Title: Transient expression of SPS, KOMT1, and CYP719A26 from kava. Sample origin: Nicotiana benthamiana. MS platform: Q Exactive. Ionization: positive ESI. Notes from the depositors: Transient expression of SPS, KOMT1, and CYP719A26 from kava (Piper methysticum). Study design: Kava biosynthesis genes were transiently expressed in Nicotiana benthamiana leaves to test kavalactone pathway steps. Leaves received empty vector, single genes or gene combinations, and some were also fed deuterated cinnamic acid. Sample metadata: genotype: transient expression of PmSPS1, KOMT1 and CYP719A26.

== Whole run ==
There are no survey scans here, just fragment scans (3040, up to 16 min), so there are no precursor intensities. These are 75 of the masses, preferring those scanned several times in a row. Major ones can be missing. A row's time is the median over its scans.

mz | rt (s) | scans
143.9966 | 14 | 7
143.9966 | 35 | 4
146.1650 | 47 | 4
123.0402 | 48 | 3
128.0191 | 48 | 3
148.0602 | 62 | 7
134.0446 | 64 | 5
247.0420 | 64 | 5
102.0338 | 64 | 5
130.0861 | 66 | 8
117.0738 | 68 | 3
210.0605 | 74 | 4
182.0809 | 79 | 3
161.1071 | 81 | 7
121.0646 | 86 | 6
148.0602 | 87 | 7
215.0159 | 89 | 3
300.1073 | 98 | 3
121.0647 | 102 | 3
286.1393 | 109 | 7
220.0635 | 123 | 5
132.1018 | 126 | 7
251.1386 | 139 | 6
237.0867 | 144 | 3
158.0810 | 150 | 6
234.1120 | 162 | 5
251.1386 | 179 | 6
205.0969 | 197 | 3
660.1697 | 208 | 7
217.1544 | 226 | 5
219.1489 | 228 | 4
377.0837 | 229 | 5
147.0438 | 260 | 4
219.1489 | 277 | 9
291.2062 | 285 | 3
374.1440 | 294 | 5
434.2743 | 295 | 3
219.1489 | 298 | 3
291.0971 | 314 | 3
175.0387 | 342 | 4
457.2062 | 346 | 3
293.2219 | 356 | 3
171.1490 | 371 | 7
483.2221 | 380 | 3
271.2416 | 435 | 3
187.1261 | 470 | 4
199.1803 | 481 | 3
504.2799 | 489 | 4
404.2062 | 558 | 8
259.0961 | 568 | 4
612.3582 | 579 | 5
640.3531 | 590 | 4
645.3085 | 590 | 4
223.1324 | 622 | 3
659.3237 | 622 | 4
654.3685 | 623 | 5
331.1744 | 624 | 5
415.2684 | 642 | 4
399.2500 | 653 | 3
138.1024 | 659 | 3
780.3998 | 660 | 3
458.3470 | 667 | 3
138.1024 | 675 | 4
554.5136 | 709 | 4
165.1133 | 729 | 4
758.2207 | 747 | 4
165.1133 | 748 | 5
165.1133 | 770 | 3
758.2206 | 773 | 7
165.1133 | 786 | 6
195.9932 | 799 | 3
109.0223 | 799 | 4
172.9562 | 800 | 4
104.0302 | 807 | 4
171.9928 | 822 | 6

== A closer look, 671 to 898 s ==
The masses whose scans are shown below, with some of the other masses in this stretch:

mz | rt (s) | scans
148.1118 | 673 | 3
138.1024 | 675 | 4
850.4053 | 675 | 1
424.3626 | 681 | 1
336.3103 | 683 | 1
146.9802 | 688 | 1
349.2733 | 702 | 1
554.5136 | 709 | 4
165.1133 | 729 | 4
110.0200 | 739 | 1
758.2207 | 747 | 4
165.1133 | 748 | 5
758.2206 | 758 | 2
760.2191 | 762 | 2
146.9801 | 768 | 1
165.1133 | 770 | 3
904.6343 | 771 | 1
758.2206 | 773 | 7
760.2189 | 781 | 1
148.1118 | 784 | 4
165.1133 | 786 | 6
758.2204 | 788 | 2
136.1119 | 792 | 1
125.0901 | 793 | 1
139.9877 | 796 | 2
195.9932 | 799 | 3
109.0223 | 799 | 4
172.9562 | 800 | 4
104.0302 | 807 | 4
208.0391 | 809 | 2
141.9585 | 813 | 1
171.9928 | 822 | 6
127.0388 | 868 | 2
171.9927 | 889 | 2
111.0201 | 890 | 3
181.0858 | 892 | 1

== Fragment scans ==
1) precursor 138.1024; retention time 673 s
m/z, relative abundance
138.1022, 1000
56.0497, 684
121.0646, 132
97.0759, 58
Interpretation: Assigned ions: 97.0759 C5H9N2+, 56.0497 C3H6N+. The ion is C7H12N3+.
Chance of each structure for C7H11N3 [M+H]+: 2-ethyl-4,6-dimethyl-1,3,5-triazine, CCc1nc(C)nc(C)n1 0.10; something else 0.90

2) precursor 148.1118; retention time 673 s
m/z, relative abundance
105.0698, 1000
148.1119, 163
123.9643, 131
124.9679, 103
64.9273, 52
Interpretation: The ion is C10H14N+.

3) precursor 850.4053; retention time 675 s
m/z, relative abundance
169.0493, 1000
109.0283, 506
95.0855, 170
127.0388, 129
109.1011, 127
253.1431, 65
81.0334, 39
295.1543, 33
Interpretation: By mass alone: 169.0493 C8H9O4+, 127.0388 C6H7O3+, 109.1011 C8H13+, 109.0283 C6H5O2+, 95.0855 C7H11+.

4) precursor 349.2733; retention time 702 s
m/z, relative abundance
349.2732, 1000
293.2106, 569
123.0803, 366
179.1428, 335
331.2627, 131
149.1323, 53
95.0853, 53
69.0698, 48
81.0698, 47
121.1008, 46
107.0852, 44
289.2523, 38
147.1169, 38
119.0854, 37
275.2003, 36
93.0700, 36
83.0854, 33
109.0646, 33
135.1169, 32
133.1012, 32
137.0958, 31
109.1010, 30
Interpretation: Assigned product ions: 331.2627 C22H35O2+, 293.2106 C18H29O3+, 179.1428 C12H19O+, 149.1323 C11H17+, 123.0803 C8H11O+, 95.0853 C7H11+. The ion is C22H37O3+.

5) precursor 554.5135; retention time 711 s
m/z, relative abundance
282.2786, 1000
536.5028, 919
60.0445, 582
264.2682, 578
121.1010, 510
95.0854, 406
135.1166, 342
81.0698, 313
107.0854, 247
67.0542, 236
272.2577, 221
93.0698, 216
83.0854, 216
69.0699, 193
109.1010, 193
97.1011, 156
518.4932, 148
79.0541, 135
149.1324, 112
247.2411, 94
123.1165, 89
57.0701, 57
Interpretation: Neutral losses: H2O to 536.5028, 2 H2O to 518.4932. Peaks explained: 536.5028 C34H66NO3+, 282.2786 C18H36NO+, 60.0445 C2H6NO+. Likely formula C34H67NO4 ([M+H]+, ion C34H68NO4+).

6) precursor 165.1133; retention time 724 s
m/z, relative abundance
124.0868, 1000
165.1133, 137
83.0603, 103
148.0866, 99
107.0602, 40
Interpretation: Assigned product ions: 148.0866 C8H10N3+, 124.0868 C6H10N3+, 107.0602 C6H7N2+, 83.0603 C4H7N2+. The ion is C8H13N4+.

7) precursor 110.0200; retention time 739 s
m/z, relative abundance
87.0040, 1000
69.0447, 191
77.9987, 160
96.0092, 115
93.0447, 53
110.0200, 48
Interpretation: No annotation.

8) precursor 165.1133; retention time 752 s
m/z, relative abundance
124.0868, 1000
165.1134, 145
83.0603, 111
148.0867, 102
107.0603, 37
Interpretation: Assigned ions: 148.0867 C8H10N3+, 124.0868 C6H10N3+, 83.0603 C4H7N2+. The ion is C8H13N4+.

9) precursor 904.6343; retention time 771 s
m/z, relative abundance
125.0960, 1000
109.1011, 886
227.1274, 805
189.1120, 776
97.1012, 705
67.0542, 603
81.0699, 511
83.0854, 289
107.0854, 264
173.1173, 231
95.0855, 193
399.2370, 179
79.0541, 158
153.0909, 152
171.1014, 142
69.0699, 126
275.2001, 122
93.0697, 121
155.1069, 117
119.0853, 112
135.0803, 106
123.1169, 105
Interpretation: By mass alone: 125.0960 C8H13O+, 109.1011 C8H13+, 97.1012 C7H13+, 81.0699 C6H9+, 67.0542 C5H7+.

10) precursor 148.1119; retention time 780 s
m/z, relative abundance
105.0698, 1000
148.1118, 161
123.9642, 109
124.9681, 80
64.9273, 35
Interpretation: The ion is C10H14N+.

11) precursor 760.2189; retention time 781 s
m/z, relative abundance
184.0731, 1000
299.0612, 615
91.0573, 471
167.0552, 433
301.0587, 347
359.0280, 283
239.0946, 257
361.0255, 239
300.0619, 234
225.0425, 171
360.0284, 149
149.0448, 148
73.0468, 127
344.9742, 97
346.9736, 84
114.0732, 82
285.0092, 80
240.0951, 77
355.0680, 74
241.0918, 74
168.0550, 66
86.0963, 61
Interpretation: Likely siloxane background ion.

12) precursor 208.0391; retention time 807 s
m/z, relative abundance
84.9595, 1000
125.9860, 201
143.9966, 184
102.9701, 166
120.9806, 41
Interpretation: Likely calcium adduct ion: CaC7H10N3O2+.

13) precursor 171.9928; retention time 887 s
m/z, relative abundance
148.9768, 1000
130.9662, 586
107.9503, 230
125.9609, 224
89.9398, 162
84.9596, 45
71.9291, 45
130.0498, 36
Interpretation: Likely inorganic or metal-containing ion.

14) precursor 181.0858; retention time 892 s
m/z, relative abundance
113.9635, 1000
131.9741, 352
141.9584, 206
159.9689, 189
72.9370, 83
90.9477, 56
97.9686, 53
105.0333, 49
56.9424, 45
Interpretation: Best ion formula, uncertain: C10H13O3+. Much of the strong signal is not assigned to this ion.

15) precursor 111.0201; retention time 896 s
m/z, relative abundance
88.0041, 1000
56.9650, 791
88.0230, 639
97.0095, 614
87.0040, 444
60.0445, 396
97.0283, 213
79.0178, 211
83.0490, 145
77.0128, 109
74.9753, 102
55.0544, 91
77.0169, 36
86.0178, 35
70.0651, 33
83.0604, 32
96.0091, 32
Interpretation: Unassigned.

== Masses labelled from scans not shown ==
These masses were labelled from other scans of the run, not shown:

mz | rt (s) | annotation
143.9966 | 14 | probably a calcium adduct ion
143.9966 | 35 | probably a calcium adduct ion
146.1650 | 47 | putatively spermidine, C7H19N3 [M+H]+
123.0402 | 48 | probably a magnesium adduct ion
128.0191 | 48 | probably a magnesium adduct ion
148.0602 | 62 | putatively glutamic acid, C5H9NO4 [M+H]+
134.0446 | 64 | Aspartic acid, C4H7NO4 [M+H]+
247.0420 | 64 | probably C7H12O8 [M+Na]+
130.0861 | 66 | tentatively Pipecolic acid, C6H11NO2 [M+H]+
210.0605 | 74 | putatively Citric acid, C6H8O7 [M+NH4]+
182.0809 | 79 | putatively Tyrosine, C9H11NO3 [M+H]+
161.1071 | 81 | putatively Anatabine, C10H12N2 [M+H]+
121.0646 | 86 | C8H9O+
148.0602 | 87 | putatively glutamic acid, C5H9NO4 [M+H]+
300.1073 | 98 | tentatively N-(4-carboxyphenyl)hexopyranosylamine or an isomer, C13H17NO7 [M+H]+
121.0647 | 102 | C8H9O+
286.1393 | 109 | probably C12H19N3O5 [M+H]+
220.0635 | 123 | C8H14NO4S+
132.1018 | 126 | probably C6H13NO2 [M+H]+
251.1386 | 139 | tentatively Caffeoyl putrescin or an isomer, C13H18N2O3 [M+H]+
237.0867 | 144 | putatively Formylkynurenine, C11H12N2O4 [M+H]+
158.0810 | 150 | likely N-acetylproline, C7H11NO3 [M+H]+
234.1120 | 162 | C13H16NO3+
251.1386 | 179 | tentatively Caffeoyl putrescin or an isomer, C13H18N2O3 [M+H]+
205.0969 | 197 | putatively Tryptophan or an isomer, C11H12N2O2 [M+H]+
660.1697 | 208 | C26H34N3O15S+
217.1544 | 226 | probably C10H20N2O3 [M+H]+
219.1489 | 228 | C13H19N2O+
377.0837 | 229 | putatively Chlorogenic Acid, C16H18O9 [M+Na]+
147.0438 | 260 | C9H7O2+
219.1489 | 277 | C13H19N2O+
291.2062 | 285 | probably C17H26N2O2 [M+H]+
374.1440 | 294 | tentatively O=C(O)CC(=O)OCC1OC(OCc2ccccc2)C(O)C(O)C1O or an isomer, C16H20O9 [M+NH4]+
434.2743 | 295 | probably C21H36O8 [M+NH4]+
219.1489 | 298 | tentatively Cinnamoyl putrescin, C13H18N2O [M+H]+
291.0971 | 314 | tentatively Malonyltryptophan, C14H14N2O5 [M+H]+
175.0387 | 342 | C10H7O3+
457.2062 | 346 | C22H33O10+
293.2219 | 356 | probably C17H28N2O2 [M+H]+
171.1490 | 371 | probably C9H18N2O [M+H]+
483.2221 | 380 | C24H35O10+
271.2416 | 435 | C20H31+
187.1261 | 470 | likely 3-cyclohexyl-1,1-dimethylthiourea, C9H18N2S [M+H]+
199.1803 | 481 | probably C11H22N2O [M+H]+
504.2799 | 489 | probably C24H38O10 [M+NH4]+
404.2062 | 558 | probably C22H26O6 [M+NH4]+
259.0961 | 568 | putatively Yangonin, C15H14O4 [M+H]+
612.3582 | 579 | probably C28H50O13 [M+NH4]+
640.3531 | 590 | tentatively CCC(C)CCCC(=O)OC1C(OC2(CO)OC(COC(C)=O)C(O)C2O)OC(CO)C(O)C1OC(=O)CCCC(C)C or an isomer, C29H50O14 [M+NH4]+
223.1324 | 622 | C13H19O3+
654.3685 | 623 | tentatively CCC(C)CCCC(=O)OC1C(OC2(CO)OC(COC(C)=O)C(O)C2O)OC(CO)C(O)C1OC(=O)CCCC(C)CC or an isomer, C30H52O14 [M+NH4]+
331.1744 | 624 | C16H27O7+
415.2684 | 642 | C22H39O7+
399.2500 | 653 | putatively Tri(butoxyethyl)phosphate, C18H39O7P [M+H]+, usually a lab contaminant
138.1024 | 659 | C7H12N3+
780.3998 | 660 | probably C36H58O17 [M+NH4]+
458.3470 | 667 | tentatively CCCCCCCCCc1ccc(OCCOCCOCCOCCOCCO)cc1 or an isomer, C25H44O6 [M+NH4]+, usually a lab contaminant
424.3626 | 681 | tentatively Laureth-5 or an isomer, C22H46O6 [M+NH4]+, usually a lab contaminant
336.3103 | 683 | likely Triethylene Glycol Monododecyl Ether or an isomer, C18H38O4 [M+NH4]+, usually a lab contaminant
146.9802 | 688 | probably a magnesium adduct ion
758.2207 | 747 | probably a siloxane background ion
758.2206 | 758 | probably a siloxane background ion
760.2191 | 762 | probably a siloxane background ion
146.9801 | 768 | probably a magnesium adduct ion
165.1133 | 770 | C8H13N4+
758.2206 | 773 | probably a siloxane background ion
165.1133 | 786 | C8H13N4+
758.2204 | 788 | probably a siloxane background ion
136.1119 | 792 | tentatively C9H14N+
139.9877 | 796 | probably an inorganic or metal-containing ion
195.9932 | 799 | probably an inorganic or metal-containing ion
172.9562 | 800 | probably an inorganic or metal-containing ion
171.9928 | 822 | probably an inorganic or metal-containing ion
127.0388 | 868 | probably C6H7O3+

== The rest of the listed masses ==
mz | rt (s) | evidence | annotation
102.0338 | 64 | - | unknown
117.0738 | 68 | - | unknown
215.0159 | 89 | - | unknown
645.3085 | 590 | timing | probably [M+Na]+ of the molecule that gives 640.3531 (C29H50O14)
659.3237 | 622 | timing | probably [M+Na]+ of the molecule that gives 654.3685 (C30H52O14)
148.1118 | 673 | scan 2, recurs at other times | C10H14N+ (perhaps background, or a peak's tail)
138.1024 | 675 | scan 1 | C7H12N3+
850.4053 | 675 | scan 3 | unknown
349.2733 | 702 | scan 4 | C22H37O3+
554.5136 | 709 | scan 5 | probably C34H67NO4 [M+H]+
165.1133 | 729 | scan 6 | C8H13N4+
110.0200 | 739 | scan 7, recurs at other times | unknown (perhaps background, or a peak's tail)
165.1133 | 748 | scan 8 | C8H13N4+
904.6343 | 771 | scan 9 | unknown
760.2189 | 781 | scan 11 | probably a siloxane background ion
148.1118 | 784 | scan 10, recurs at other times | C10H14N+ (perhaps background, or a peak's tail)
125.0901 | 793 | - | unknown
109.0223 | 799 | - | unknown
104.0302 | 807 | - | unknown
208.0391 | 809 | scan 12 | probably a calcium adduct ion
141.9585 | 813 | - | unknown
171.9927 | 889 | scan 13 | probably an inorganic or metal-containing ion
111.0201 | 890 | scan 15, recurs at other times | unknown (perhaps background, or a peak's tail)
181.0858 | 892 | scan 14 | tentatively C10H13O3+ (the spectrum may be mixed)

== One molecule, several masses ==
- At 590 s, 2 masses probably come from one molecule, tentatively CCC(C)CCCC(=O)OC1C(OC2(CO)OC(COC(C)=O)C(O)C2O)OC(CO)C(O)C1OC(=O)CCCC(C)C or an isomer (C29H50O14): 640.3531 [M+NH4]+ and 645.3085 [M+Na]+.
- At 623 s, 2 masses probably come from one molecule, tentatively CCC(C)CCCC(=O)OC1C(OC2(CO)OC(COC(C)=O)C(O)C2O)OC(CO)C(O)C1OC(=O)CCCC(C)CC or an isomer (C30H52O14): 654.3685 [M+NH4]+ and 659.3237 [M+Na]+.